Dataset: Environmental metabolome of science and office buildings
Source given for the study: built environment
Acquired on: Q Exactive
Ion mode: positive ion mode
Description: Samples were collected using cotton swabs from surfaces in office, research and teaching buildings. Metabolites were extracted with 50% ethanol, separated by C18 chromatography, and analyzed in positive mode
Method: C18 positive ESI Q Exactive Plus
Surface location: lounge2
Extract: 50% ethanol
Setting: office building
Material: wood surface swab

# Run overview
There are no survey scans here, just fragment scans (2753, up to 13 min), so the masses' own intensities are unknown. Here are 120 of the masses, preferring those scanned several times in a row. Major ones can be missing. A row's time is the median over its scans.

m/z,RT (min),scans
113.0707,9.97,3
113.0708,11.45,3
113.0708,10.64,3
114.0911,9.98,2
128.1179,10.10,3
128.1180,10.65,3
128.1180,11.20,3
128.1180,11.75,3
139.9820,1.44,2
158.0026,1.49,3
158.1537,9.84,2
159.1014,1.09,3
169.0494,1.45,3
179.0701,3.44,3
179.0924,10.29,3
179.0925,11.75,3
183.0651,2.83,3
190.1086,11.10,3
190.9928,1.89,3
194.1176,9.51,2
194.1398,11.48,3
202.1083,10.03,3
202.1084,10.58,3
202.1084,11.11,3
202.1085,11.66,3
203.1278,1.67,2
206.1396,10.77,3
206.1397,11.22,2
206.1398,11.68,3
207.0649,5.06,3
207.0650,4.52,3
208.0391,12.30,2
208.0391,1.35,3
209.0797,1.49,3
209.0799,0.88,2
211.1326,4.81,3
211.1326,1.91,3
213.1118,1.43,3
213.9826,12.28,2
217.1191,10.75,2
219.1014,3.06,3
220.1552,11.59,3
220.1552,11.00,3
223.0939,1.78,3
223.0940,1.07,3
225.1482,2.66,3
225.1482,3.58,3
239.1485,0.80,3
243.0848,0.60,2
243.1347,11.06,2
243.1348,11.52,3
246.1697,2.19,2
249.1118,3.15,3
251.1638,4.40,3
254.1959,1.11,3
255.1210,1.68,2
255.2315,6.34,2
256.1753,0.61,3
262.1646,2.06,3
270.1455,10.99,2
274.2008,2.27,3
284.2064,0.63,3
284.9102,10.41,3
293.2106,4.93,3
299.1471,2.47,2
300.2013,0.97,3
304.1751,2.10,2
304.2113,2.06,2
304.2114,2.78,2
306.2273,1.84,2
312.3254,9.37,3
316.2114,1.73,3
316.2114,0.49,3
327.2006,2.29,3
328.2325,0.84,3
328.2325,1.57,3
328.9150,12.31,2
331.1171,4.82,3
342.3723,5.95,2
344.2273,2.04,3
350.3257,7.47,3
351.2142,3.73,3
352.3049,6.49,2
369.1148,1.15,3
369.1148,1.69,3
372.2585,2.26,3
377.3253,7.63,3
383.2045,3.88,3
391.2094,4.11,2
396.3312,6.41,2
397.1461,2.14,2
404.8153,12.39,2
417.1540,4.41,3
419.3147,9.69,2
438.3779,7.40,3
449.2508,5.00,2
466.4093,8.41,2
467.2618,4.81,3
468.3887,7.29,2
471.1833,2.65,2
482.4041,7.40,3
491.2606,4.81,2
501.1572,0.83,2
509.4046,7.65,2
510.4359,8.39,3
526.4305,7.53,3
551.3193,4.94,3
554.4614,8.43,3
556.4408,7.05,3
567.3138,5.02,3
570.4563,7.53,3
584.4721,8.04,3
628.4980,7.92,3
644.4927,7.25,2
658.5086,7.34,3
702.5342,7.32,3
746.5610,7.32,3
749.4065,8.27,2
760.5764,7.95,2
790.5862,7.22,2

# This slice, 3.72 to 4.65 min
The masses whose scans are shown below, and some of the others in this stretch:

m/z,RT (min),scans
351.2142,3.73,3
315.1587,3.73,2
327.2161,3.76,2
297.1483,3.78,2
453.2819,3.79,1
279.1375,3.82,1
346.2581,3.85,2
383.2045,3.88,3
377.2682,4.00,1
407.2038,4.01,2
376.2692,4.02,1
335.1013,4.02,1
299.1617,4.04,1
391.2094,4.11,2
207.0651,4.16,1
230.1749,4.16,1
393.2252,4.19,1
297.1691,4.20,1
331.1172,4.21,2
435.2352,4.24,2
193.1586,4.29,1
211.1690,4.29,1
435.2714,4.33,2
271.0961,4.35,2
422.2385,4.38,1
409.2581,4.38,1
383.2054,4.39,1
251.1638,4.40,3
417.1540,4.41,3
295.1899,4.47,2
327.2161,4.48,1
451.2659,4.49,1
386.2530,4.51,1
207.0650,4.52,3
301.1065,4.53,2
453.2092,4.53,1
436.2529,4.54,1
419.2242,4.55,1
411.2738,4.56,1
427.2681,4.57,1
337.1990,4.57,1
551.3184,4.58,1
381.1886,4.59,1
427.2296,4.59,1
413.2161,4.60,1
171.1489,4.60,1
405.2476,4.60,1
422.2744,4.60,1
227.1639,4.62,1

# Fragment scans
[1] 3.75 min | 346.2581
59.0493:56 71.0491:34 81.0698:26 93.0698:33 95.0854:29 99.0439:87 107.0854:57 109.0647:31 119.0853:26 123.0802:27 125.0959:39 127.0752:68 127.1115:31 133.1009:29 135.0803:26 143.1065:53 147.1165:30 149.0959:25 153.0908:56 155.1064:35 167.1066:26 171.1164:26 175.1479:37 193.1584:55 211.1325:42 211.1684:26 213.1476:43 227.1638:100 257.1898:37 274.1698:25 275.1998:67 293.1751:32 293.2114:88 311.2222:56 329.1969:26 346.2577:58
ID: Ion C18H36NO5+, likely [M+NH4]+ of C18H32O5; structure open.
Peak assignments: 346.2577 precursor; 311.2222 C18H31O4+ loss of H2O + NH3; 293.2114 C18H29O3+ loss of 2 H2O + NH3; 275.1998 C18H27O2+; 257.1898 C18H25O+; 227.1638 C13H23O3+ loss of C5H13NO2; 213.1476 C12H21O3+ loss of C6H15NO2; 211.1684 C13H23O2+ loss of C5H13NO3; 175.1479 C13H19+; 171.1164 C13H15+; 167.1066 C10H15O2+; 155.1064 C9H15O2+ loss of C9H21NO3; 153.0908 C9H13O2+; 149.0959 C10H13O+; 147.1165 C11H15+; 143.1065 C8H15O2+; 135.0803 C9H11O+; 133.1009 C10H13+; 127.1115 C8H15O+; 127.0752 C7H11O2+; 125.0959 C8H13O+; 123.0802 C8H11O+; 119.0853 C9H11+; 109.0647 C7H9O+; 107.0854 C8H11+; 99.0439 C5H7O2+; 95.0854 C7H11+; 93.0698 C7H9+; 81.0698 C6H9+; 71.0491 C4H7O+; 59.0493 C3H7O+

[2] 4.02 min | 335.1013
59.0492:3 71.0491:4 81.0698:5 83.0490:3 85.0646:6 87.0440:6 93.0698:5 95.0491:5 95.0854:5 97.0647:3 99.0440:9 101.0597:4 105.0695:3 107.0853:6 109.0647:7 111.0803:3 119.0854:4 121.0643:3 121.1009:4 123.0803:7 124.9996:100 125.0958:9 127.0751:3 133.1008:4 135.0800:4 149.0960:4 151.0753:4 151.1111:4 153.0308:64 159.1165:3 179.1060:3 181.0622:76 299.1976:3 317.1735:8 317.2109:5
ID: Tentatively 2-diethoxyphosphoryloxyethyl diethyl phosphate, CCOP(=O)(OCC)OCCOP(=O)(OCC)OCC (C10H24O8P2, [M+H]+).
Peak assignments: 181.0622 C6H14O4P+ loss of C4H11O4P; 153.0308 C4H10O4P+ loss of C6H15O4P; 151.1111 C10H15O+; 149.0960 C10H13O+; 135.0800 C9H11O+; 133.1008 C10H13+; 125.0958 C8H13O+; 124.9996 C2H6O4P+; 123.0803 C8H11O+; 121.1009 C9H13+; 109.0647 C7H9O+; 107.0853 C8H11+; 99.0440 C5H7O2+; 95.0854 C7H11+; 95.0491 C6H7O+; 93.0698 C7H9+; 87.0440 C4H7O2+; 85.0646 C5H9O+; 81.0698 C6H9+; 71.0491 C4H7O+
Candidates for C10H24O8P2 [M+H]+, with the chance of each: 2-diethoxyphosphoryloxyethyl diethyl phosphate, CCOP(=O)(OCC)OCCOP(=O)(OCC)OCC, p=0.65; not listed, p=0.35

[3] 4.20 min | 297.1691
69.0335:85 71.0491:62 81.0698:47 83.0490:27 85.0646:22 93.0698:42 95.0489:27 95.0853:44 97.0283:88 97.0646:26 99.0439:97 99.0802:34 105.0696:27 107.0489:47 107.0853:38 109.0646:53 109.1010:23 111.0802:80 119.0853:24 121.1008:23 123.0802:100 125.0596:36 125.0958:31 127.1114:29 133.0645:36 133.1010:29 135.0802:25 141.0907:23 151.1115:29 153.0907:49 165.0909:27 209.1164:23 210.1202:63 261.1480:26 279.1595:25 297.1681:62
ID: The ion is C16H25O5+.
Peak assignments: 297.1681 precursor; 279.1595 C16H23O4+ loss of H2O; 261.1480 C16H21O3+ loss of 2 H2O; 209.1164 C12H17O3+ loss of C4H8O2; 165.0909 C10H13O2+ loss of C6H12O3; 153.0907 C9H13O2+ loss of C7H12O3; 151.1115 C10H15O+ loss of C6H10O4; 141.0907 C8H13O2+ loss of C8H12O3; 135.0802 C9H11O+ loss of C7H14O4; 133.1010 C10H13+ loss of C6H12O5; 133.0645 C9H9O+ loss of C7H16O4; 127.1114 C8H15O+ loss of C8H10O4; 125.0958 C8H13O+ loss of C8H12O4; 125.0596 C7H9O2+ loss of C9H16O3; 123.0802 C8H11O+ loss of C8H14O4; 121.1008 C9H13+ loss of C7H12O5; 119.0853 C9H11+ loss of C7H14O5; 111.0802 C7H11O+ loss of C9H14O4; 109.1010 C8H13+ loss of C8H12O5; 109.0646 C7H9O+ loss of C9H16O4; 107.0853 C8H11+ loss of C8H14O5; 107.0489 C7H7O+ loss of C9H18O4; 105.0696 C8H9+ loss of C8H16O5; 99.0802 C6H11O+ loss of C10H14O4; 99.0439 C5H7O2+ loss of C11H18O3; 97.0646 C6H9O+; 97.0283 C5H5O2+; 95.0853 C7H11+; 95.0489 C6H7O+; 93.0698 C7H9+; 85.0646 C5H9O+; 83.0490 C5H7O+; 81.0698 C6H9+; 71.0491 C4H7O+; 69.0335 C4H5O+

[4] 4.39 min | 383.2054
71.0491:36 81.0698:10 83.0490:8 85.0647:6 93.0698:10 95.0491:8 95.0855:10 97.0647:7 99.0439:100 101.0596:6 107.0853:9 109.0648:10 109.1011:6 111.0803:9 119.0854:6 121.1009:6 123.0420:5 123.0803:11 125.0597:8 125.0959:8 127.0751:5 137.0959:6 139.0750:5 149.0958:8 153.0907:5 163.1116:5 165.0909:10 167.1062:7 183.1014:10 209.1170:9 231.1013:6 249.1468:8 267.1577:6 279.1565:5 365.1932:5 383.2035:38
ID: Best ion formula, uncertain: C20H31O7+. Another ion of the same compound would help confirm this.
Peak assignments: 383.2035 precursor; 209.1170 C12H17O3+ loss of C8H14O4; 183.1014 C10H15O3+; 167.1062 C10H15O2+; 165.0909 C10H13O2+; 163.1116 C11H15O+; 153.0907 C9H13O2+; 149.0958 C10H13O+; 139.0750 C8H11O2+; 137.0959 C9H13O+; 127.0751 C7H11O2+; 125.0959 C8H13O+; 125.0597 C7H9O2+; 123.0803 C8H11O+; 121.1009 C9H13+; 119.0854 C9H11+; 111.0803 C7H11O+; 109.1011 C8H13+; 109.0648 C7H9O+; 107.0853 C8H11+; 101.0596 C5H9O2+; 99.0439 C5H7O2+; 97.0647 C6H9O+; 95.0855 C7H11+; 95.0491 C6H7O+; 93.0698 C7H9+; 85.0647 C5H9O+; 83.0490 C5H7O+; 81.0698 C6H9+; 71.0491 C4H7O+

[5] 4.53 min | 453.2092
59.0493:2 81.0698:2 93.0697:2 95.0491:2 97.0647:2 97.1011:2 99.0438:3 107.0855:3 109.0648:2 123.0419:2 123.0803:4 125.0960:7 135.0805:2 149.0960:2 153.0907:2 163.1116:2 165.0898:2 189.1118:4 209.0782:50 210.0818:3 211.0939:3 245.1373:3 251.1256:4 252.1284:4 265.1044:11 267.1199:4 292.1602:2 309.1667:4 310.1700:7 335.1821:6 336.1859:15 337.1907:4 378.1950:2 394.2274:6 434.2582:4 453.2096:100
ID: Best ion formula, uncertain: C21H34NaO9+.
Peak assignments: 453.2096 precursor; 335.1821 C17H28NaO5+ loss of C4H6O4; 309.1667 C15H26NaO5+ loss of C6H8O4; 267.1199 C12H20NaO5+ loss of C9H14O4; 265.1044 C12H18NaO5+ loss of C9H16O4; 251.1256 C12H20NaO4+; 245.1373 C12H21O5+; 211.0939 C9H16NaO4+; 209.0782 C9H14NaO4+; 189.1118 C9H17O4+; 135.0805 C9H11O+; 125.0960 C8H13O+; 123.0803 C8H11O+; 109.0648 C7H9O+; 107.0855 C8H11+; 99.0438 C5H7O2+; 97.1011 C7H13+; 81.0698 C6H9+

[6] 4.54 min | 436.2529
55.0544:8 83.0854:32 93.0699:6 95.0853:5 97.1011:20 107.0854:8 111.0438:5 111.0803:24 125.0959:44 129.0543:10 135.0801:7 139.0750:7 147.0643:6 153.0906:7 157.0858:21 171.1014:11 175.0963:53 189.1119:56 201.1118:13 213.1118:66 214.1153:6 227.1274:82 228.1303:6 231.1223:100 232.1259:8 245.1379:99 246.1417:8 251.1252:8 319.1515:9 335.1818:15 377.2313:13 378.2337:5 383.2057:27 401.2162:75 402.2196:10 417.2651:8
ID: Best ion formula, uncertain: C20H38NO9+.
Peak assignments: 401.2162 C20H33O8+ loss of H2O + NH3; 383.2057 C20H31O7+ loss of 2 H2O + NH3; 245.1379 C12H21O5+ loss of C8H17NO4; 231.1223 C11H19O5+; 227.1274 C12H19O4+; 213.1118 C11H17O4+; 201.1118 C10H17O4+; 189.1119 C9H17O4+; 175.0963 C8H15O4+; 171.1014 C9H15O3+; 157.0858 C8H13O3+; 153.0906 C9H13O2+; 147.0643 C6H11O4+; 139.0750 C8H11O2+; 135.0801 C9H11O+; 129.0543 C6H9O3+; 125.0959 C8H13O+; 111.0803 C7H11O+; 111.0438 C6H7O2+; 107.0854 C8H11+; 97.1011 C7H13+; 95.0853 C7H11+; 93.0699 C7H9+; 83.0854 C6H11+; 55.0544 C4H7+

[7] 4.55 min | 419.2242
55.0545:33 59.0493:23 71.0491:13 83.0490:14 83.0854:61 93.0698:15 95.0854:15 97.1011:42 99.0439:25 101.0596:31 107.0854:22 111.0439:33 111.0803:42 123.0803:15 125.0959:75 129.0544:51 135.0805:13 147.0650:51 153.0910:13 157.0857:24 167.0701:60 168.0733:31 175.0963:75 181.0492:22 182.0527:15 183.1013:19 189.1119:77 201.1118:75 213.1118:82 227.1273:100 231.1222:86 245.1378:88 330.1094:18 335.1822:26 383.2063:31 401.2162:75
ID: Ranked ion formulas (unconfirmed): C18H36NaO9+ 0.51. If right, neutral C18H36O9, [M+Na]+. Assuming C18H36NaO9+: fragments: 245.1378 C12H21O5+, 231.1222 C11H19O5+, 227.1273 C12H19O4+, 213.1118 C11H17O4+, 201.1118 C10H17O4+, 189.1119 C9H17O4+, 183.1013 C10H15O3+, 181.0492 C9H9O4+, 175.0963 C8H15O4+, 167.0701 C9H11O3+, 157.0857 C8H13O3+, 153.0910 C9H13O2+, 147.0650 C6H11O4+, 135.0805 C9H11O+, 129.0544 C6H9O3+, 125.0959 C8H13O+, 123.0803 C8H11O+, 111.0803 C7H11O+, 111.0439 C6H7O2+, 107.0854 C8H11+, 101.0596 C5H9O2+, 99.0439 C5H7O2+, 97.1011 C7H13+, 95.0854 C7H11+, 93.0698 C7H9+, 83.0854 C6H11+, 83.0490 C5H7O+, 71.0491 C4H7O+, 59.0493 C3H7O+, 55.0545 C4H7+.

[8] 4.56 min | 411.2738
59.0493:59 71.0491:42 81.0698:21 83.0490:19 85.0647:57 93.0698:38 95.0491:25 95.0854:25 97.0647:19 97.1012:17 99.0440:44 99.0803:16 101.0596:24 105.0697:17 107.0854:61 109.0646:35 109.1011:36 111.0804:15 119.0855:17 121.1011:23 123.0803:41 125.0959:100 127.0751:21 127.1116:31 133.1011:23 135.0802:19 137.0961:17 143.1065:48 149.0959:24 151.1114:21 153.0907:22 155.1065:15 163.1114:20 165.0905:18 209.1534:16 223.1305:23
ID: Ion C23H39O6+, likely [M+H]+ of C23H38O6; structure open.
Peak assignments: 209.1534 C13H21O2+; 165.0905 C10H13O2+; 163.1114 C11H15O+; 155.1065 C9H15O2+; 153.0907 C9H13O2+; 151.1114 C10H15O+; 149.0959 C10H13O+; 143.1065 C8H15O2+; 137.0961 C9H13O+; 135.0802 C9H11O+; 133.1011 C10H13+; 127.1116 C8H15O+; 127.0751 C7H11O2+; 125.0959 C8H13O+; 123.0803 C8H11O+; 121.1011 C9H13+; 119.0855 C9H11+; 111.0804 C7H11O+; 109.1011 C8H13+; 109.0646 C7H9O+; 107.0854 C8H11+; 105.0697 C8H9+; 101.0596 C5H9O2+; 99.0803 C6H11O+; 99.0440 C5H7O2+; 97.1012 C7H13+; 97.0647 C6H9O+; 95.0854 C7H11+; 95.0491 C6H7O+; 93.0698 C7H9+; 85.0647 C5H9O+; 83.0490 C5H7O+; 81.0698 C6H9+; 71.0491 C4H7O+; 59.0493 C3H7O+

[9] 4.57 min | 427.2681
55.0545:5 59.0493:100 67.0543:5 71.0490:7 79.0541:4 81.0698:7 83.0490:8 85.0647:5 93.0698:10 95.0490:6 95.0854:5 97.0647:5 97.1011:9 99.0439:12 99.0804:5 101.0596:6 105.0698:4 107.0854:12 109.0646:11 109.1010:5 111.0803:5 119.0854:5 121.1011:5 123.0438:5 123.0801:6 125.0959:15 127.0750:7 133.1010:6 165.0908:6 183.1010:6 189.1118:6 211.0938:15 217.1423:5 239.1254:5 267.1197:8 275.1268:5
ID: Ranked ion formulas (unconfirmed): C23H39O7+ 0.71. Assuming C23H39O7+: assigned product ions: 217.1423 C11H21O4+, 189.1118 C9H17O4+, 183.1010 C10H15O3+, 165.0908 C10H13O2+, 133.1010 C10H13+, 127.0750 C7H11O2+, 125.0959 C8H13O+, 123.0801 C8H11O+, 123.0438 C7H7O2+, 121.1011 C9H13+, 119.0854 C9H11+, 111.0803 C7H11O+, 109.1010 C8H13+, 109.0646 C7H9O+, 107.0854 C8H11+, 105.0698 C8H9+, 101.0596 C5H9O2+, 99.0804 C6H11O+, 99.0439 C5H7O2+, 97.1011 C7H13+, 97.0647 C6H9O+, 95.0854 C7H11+, 95.0490 C6H7O+, 93.0698 C7H9+, 85.0647 C5H9O+, 83.0490 C5H7O+, 81.0698 C6H9+, 79.0541 C6H7+, 71.0490 C4H7O+, 67.0543 C5H7+, 59.0493 C3H7O+, 55.0545 C4H7+. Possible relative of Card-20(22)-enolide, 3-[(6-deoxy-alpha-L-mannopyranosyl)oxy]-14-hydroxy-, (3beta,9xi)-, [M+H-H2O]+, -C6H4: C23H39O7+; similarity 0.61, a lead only.

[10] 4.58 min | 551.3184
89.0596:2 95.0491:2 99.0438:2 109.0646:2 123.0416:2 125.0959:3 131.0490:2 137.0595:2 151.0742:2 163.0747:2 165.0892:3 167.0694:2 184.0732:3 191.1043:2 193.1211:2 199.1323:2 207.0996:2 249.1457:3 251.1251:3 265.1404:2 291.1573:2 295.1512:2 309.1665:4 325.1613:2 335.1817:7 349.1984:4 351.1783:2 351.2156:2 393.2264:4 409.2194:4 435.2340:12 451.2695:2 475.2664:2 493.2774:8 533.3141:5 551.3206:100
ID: Best ion formula, uncertain: C28H48NaO9+.
Peak assignments: 551.3206 precursor; 475.2664 C25H40NaO7+ loss of C3H8O2; 451.2695 C25H39O7+; 435.2340 C22H36NaO7+ loss of C6H12O2; 409.2194 C20H34NaO7+ loss of C8H14O2; 393.2264 C22H33O6+; 351.2156 C20H31O5+; 351.1783 C17H28NaO6+; 349.1984 C18H30NaO5+; 335.1817 C17H28NaO5+; 325.1613 C15H26NaO6+; 309.1665 C15H26NaO5+; 295.1512 C14H24NaO5+; 291.1573 C15H24NaO4+; 265.1404 C13H22NaO4+; 251.1251 C12H20NaO4+; 249.1457 C13H22NaO3+; 207.0996 C10H16NaO3+; 199.1323 C11H19O3+; 193.1211 C12H17O2+; 191.1043 C10H16NaO2+; 167.0694 C9H11O3+; 165.0892 C8H14NaO2+; 163.0747 C10H11O2+; 151.0742 C9H11O2+; 137.0595 C8H9O2+; 131.0490 C9H7O+; 125.0959 C8H13O+; 123.0416 C5H8NaO2+; 109.0646 C7H9O+; 99.0438 C5H7O2+; 95.0491 C6H7O+; 89.0596 C4H9O2+

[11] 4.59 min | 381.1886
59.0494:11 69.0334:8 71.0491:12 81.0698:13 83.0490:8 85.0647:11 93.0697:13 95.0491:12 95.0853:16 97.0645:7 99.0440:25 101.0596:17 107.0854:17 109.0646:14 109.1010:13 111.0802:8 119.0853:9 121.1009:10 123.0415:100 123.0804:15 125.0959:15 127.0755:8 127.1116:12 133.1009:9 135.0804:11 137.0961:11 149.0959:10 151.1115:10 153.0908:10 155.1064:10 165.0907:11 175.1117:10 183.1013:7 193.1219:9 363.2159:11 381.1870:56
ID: By mass alone: 155.1064 C9H15O2+, 151.1115 C10H15O+, 149.0959 C10H13O+, 137.0961 C9H13O+, 135.0804 C9H11O+, 133.1009 C10H13+, 127.1116 C8H15O+, 127.0755 C7H11O2+, 125.0959 C8H13O+, 123.0804 C8H11O+, 121.1009 C9H13+, 119.0853 C9H11+, 111.0802 C7H11O+, 109.1010 C8H13+, 109.0646 C7H9O+, 107.0854 C8H11+, 101.0596 C5H9O2+, 99.0440 C5H7O2+, 97.0645 C6H9O+, 95.0853 C7H11+, 95.0491 C6H7O+, 93.0697 C7H9+, 85.0647 C5H9O+, 83.0490 C5H7O+, 81.0698 C6H9+, 71.0491 C4H7O+, 69.0334 C4H5O+, 59.0494 C3H7O+.

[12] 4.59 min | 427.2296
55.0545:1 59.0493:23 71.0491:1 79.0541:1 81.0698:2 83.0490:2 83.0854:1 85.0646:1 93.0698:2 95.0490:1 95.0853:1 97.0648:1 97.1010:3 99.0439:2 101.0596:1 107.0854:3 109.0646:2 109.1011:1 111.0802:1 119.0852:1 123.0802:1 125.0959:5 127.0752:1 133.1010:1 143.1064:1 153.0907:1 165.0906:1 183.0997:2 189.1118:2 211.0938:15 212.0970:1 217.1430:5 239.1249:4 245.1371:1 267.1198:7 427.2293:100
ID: Best ion formula, uncertain: C20H36NaO8+.
Peak assignments: 427.2293 precursor; 267.1198 C12H20NaO5+ loss of C8H16O3; 245.1371 C12H21O5+ loss of C8H15NaO3; 239.1249 C11H20NaO4+ loss of C9H16O4; 217.1430 C11H21O4+; 211.0938 C9H16NaO4+; 189.1118 C9H17O4+; 183.0997 C8H16NaO3+; 165.0906 C10H13O2+; 143.1064 C8H15O2+; 133.1010 C10H13+; 127.0752 C7H11O2+; 125.0959 C8H13O+; 123.0802 C8H11O+; 119.0852 C9H11+; 111.0802 C7H11O+; 109.0646 C7H9O+; 107.0854 C8H11+; 99.0439 C5H7O2+; 97.1010 C7H13+; 95.0853 C7H11+; 95.0490 C6H7O+; 93.0698 C7H9+; 85.0646 C5H9O+; 83.0854 C6H11+; 83.0490 C5H7O+; 81.0698 C6H9+; 71.0491 C4H7O+; 59.0493 C3H7O+; 55.0545 C4H7+

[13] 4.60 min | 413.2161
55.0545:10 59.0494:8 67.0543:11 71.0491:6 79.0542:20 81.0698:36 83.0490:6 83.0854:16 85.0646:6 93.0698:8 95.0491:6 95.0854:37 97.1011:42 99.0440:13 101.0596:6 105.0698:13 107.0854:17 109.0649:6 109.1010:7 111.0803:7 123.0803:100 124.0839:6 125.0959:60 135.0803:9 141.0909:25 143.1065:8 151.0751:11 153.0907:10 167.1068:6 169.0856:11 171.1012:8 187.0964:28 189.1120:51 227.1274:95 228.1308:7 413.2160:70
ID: Best ion formula, uncertain: C21H33O8+. Another ion of the same compound would help confirm this.
Peak assignments: 413.2160 precursor; 227.1274 C12H19O4+ loss of C9H14O4; 189.1120 C9H17O4+; 187.0964 C9H15O4+; 171.1012 C9H15O3+; 169.0856 C9H13O3+; 167.1068 C10H15O2+; 153.0907 C9H13O2+; 151.0751 C9H11O2+; 143.1065 C8H15O2+; 141.0909 C8H13O2+; 135.0803 C9H11O+; 125.0959 C8H13O+; 123.0803 C8H11O+; 111.0803 C7H11O+; 109.1010 C8H13+; 109.0649 C7H9O+; 107.0854 C8H11+; 105.0698 C8H9+; 101.0596 C5H9O2+; 99.0440 C5H7O2+; 97.1011 C7H13+; 95.0854 C7H11+; 95.0491 C6H7O+; 93.0698 C7H9+; 85.0646 C5H9O+; 83.0854 C6H11+; 83.0490 C5H7O+; 81.0698 C6H9+; 79.0542 C6H7+; 71.0491 C4H7O+; 67.0543 C5H7+; 59.0494 C3H7O+; 55.0545 C4H7+

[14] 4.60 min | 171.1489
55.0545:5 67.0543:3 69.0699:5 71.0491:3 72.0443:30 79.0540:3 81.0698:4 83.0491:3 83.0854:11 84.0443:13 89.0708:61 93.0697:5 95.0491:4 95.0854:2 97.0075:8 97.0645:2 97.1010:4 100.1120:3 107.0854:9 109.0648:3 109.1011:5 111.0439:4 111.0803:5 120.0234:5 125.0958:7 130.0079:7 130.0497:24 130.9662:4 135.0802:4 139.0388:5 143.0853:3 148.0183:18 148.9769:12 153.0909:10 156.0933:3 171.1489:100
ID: Ion C9H19N2O+, likely [M+H]+ of C9H18N2O; structure open.
Peak assignments: 171.1489 precursor; 125.0958 C8H13O+ loss of CH6N2; 111.0803 C7H11O+ loss of C2H8N2; 109.1011 C8H13+ loss of CH6N2O; 107.0854 C8H11+; 100.1120 C6H14N+ loss of C3H5NO; 97.1010 C7H13+ loss of C2H6N2O; 95.0854 C7H11+ loss of C2H8N2O; 93.0697 C7H9+; 89.0708 C3H9N2O+ loss of C6H10; 84.0443 C4H6NO+ loss of C5H13N; 83.0854 C6H11+ loss of C3H8N2O; 83.0491 C5H7O+ loss of C4H12N2; 81.0698 C6H9+ loss of C3H10N2O; 79.0540 C6H7+; 72.0443 C3H6NO+ loss of C6H13N; 71.0491 C4H7O+ loss of C5H12N2; 69.0699 C5H9+ loss of C4H10N2O; 67.0543 C5H7+ loss of C4H12N2O; 55.0545 C4H7+ loss of C5H12N2O
Candidates for C9H18N2O [M+H]+, with the chance of each: 3-Cyclohexyl-1,1-dimethylurea, CN(C)C(=O)NC1CCCCC1, p=0.14; not listed, p=0.86

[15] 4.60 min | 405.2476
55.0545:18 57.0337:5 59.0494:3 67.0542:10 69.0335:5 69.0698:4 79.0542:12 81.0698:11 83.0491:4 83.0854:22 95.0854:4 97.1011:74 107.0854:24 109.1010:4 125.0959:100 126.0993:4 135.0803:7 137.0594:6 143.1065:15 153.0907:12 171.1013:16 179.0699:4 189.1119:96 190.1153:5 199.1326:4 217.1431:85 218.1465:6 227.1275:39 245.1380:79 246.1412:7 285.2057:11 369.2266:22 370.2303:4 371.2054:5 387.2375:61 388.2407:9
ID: Best ion formula, uncertain: C20H37O8+.
Peak assignments: 387.2375 C20H35O7+ loss of H2O; 371.2054 C19H31O7+; 369.2266 C20H33O6+ loss of 2 H2O; 285.2057 C16H29O4+ loss of C4H8O4; 245.1380 C12H21O5+ loss of C8H16O3; 227.1275 C12H19O4+ loss of C8H18O4; 217.1431 C11H21O4+ loss of C9H16O4; 199.1326 C11H19O3+; 189.1119 C9H17O4+; 171.1013 C9H15O3+; 153.0907 C9H13O2+; 143.1065 C8H15O2+; 137.0594 C8H9O2+; 135.0803 C9H11O+; 125.0959 C8H13O+; 107.0854 C8H11+; 97.1011 C7H13+; 95.0854 C7H11+; 83.0854 C6H11+; 81.0698 C6H9+; 79.0542 C6H7+; 69.0698 C5H9+; 69.0335 C4H5O+; 67.0542 C5H7+; 57.0337 C3H5O+; 55.0545 C4H7+

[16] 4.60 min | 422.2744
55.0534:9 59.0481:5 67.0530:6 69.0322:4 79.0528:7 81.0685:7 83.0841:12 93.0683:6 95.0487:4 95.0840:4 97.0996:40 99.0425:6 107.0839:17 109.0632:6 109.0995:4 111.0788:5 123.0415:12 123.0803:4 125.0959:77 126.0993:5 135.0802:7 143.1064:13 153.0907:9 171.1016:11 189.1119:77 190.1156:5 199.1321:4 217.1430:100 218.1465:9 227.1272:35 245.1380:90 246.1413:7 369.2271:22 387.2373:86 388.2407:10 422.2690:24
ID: Best ion formula, uncertain: C20H40NO8+.
Peak assignments: 387.2373 C20H35O7+ loss of H2O + NH3; 369.2271 C20H33O6+ loss of 2 H2O + NH3; 245.1380 C12H21O5+ loss of C8H19NO3; 227.1272 C12H19O4+; 217.1430 C11H21O4+; 199.1321 C11H19O3+; 189.1119 C9H17O4+; 171.1016 C9H15O3+; 153.0907 C9H13O2+; 143.1064 C8H15O2+; 135.0802 C9H11O+; 125.0959 C8H13O+; 123.0803 C8H11O+; 95.0487 C6H7O+; 59.0481 C3H7O+; 55.0534 C4H7+

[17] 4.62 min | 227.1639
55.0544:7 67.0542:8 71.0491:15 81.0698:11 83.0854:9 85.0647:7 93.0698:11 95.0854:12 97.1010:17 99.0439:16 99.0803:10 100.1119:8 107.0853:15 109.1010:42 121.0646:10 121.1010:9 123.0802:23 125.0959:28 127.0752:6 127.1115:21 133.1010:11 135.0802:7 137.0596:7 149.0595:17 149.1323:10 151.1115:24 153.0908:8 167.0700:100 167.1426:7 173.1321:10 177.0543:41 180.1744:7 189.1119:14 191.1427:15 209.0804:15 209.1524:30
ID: Ion C13H23O3+, likely [M+H]+ of C13H22O3; structure open.
Peak assignments: 209.1524 C13H21O2+ loss of H2O; 191.1427 C13H19O+ loss of 2 H2O; 173.1321 C13H17+ loss of 3 H2O; 167.1426 C11H19O+ loss of C2H4O2; 153.0908 C9H13O2+ loss of C4H10O; 151.1115 C10H15O+ loss of C3H8O2; 149.1323 C11H17+ loss of C2H6O3; 133.1010 C10H13+; 127.1115 C8H15O+ loss of C5H8O2; 127.0752 C7H11O2+ loss of C6H12O; 125.0959 C8H13O+ loss of C5H10O2; 123.0802 C8H11O+ loss of C5H12O2; 121.1010 C9H13+ loss of C4H10O3; 121.0646 C8H9O+; 109.1010 C8H13+ loss of C5H10O3; 107.0853 C8H11+ loss of C5H12O3; 99.0803 C6H11O+ loss of C7H12O2; 99.0439 C5H7O2+ loss of C8H16O; 97.1010 C7H13+ loss of C6H10O3; 95.0854 C7H11+ loss of C6H12O3; 93.0698 C7H9+ loss of C6H14O3; 85.0647 C5H9O+ loss of C8H14O2; 83.0854 C6H11+ loss of C7H12O3; 81.0698 C6H9+ loss of C7H14O3; 71.0491 C4H7O+ loss of C9H16O2; 67.0542 C5H7+ loss of C8H16O3; 55.0544 C4H7+ loss of C9H16O3

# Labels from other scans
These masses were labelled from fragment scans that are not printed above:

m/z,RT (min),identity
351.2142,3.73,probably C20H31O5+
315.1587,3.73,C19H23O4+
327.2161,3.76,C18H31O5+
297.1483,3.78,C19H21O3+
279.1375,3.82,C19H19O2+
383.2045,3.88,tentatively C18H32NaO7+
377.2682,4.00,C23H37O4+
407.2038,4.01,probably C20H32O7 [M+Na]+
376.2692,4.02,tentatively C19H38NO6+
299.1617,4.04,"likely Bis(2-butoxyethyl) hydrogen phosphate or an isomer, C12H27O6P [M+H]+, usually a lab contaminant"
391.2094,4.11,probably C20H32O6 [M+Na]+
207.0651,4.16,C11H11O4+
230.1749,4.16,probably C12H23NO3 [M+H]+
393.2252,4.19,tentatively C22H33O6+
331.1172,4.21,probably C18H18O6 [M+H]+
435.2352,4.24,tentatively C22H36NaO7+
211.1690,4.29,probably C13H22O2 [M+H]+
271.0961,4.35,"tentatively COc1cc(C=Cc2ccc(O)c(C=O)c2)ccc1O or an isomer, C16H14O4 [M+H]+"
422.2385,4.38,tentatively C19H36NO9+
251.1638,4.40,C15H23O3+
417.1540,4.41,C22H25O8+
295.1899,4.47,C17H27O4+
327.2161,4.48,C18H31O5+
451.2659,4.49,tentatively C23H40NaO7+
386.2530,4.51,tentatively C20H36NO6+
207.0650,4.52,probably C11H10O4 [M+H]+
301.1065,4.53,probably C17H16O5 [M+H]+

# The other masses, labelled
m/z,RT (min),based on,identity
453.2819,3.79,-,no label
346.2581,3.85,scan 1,probably C18H32O5 [M+NH4]+
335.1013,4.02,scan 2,"tentatively 2-diethoxyphosphoryloxyethyl diethyl phosphate, C10H24O8P2 [M+H]+, usually a lab contaminant"
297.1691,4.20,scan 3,C16H25O5+
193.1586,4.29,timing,probably [M+H-H2O]+ of the molecule that gives 211.1690 (C13H22O2)
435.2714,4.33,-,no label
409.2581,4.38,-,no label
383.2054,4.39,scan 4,tentatively C20H31O7+
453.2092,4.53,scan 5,tentatively C21H34NaO9+
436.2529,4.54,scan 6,tentatively C20H38NO9+
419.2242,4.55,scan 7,no label
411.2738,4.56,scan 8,probably C23H38O6 [M+H]+
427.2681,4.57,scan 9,no label
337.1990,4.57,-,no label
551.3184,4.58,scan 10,tentatively C28H48NaO9+
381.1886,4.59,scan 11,no label
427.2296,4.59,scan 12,tentatively C20H36NaO8+
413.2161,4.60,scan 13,tentatively C21H33O8+
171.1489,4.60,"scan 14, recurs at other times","probably C9H18N2O [M+H]+ (perhaps background, or a peak's tail)"
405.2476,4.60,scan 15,tentatively C20H37O8+
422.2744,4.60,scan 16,tentatively C20H40NO8+
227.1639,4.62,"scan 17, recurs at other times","probably C13H22O3 [M+H]+ (perhaps background, or a peak's tail)"

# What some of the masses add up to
- At 4.29 min, 2 masses probably come from one molecule, C13H22O2: 211.1690 [M+H]+ and 193.1586 [M+H-H2O]+.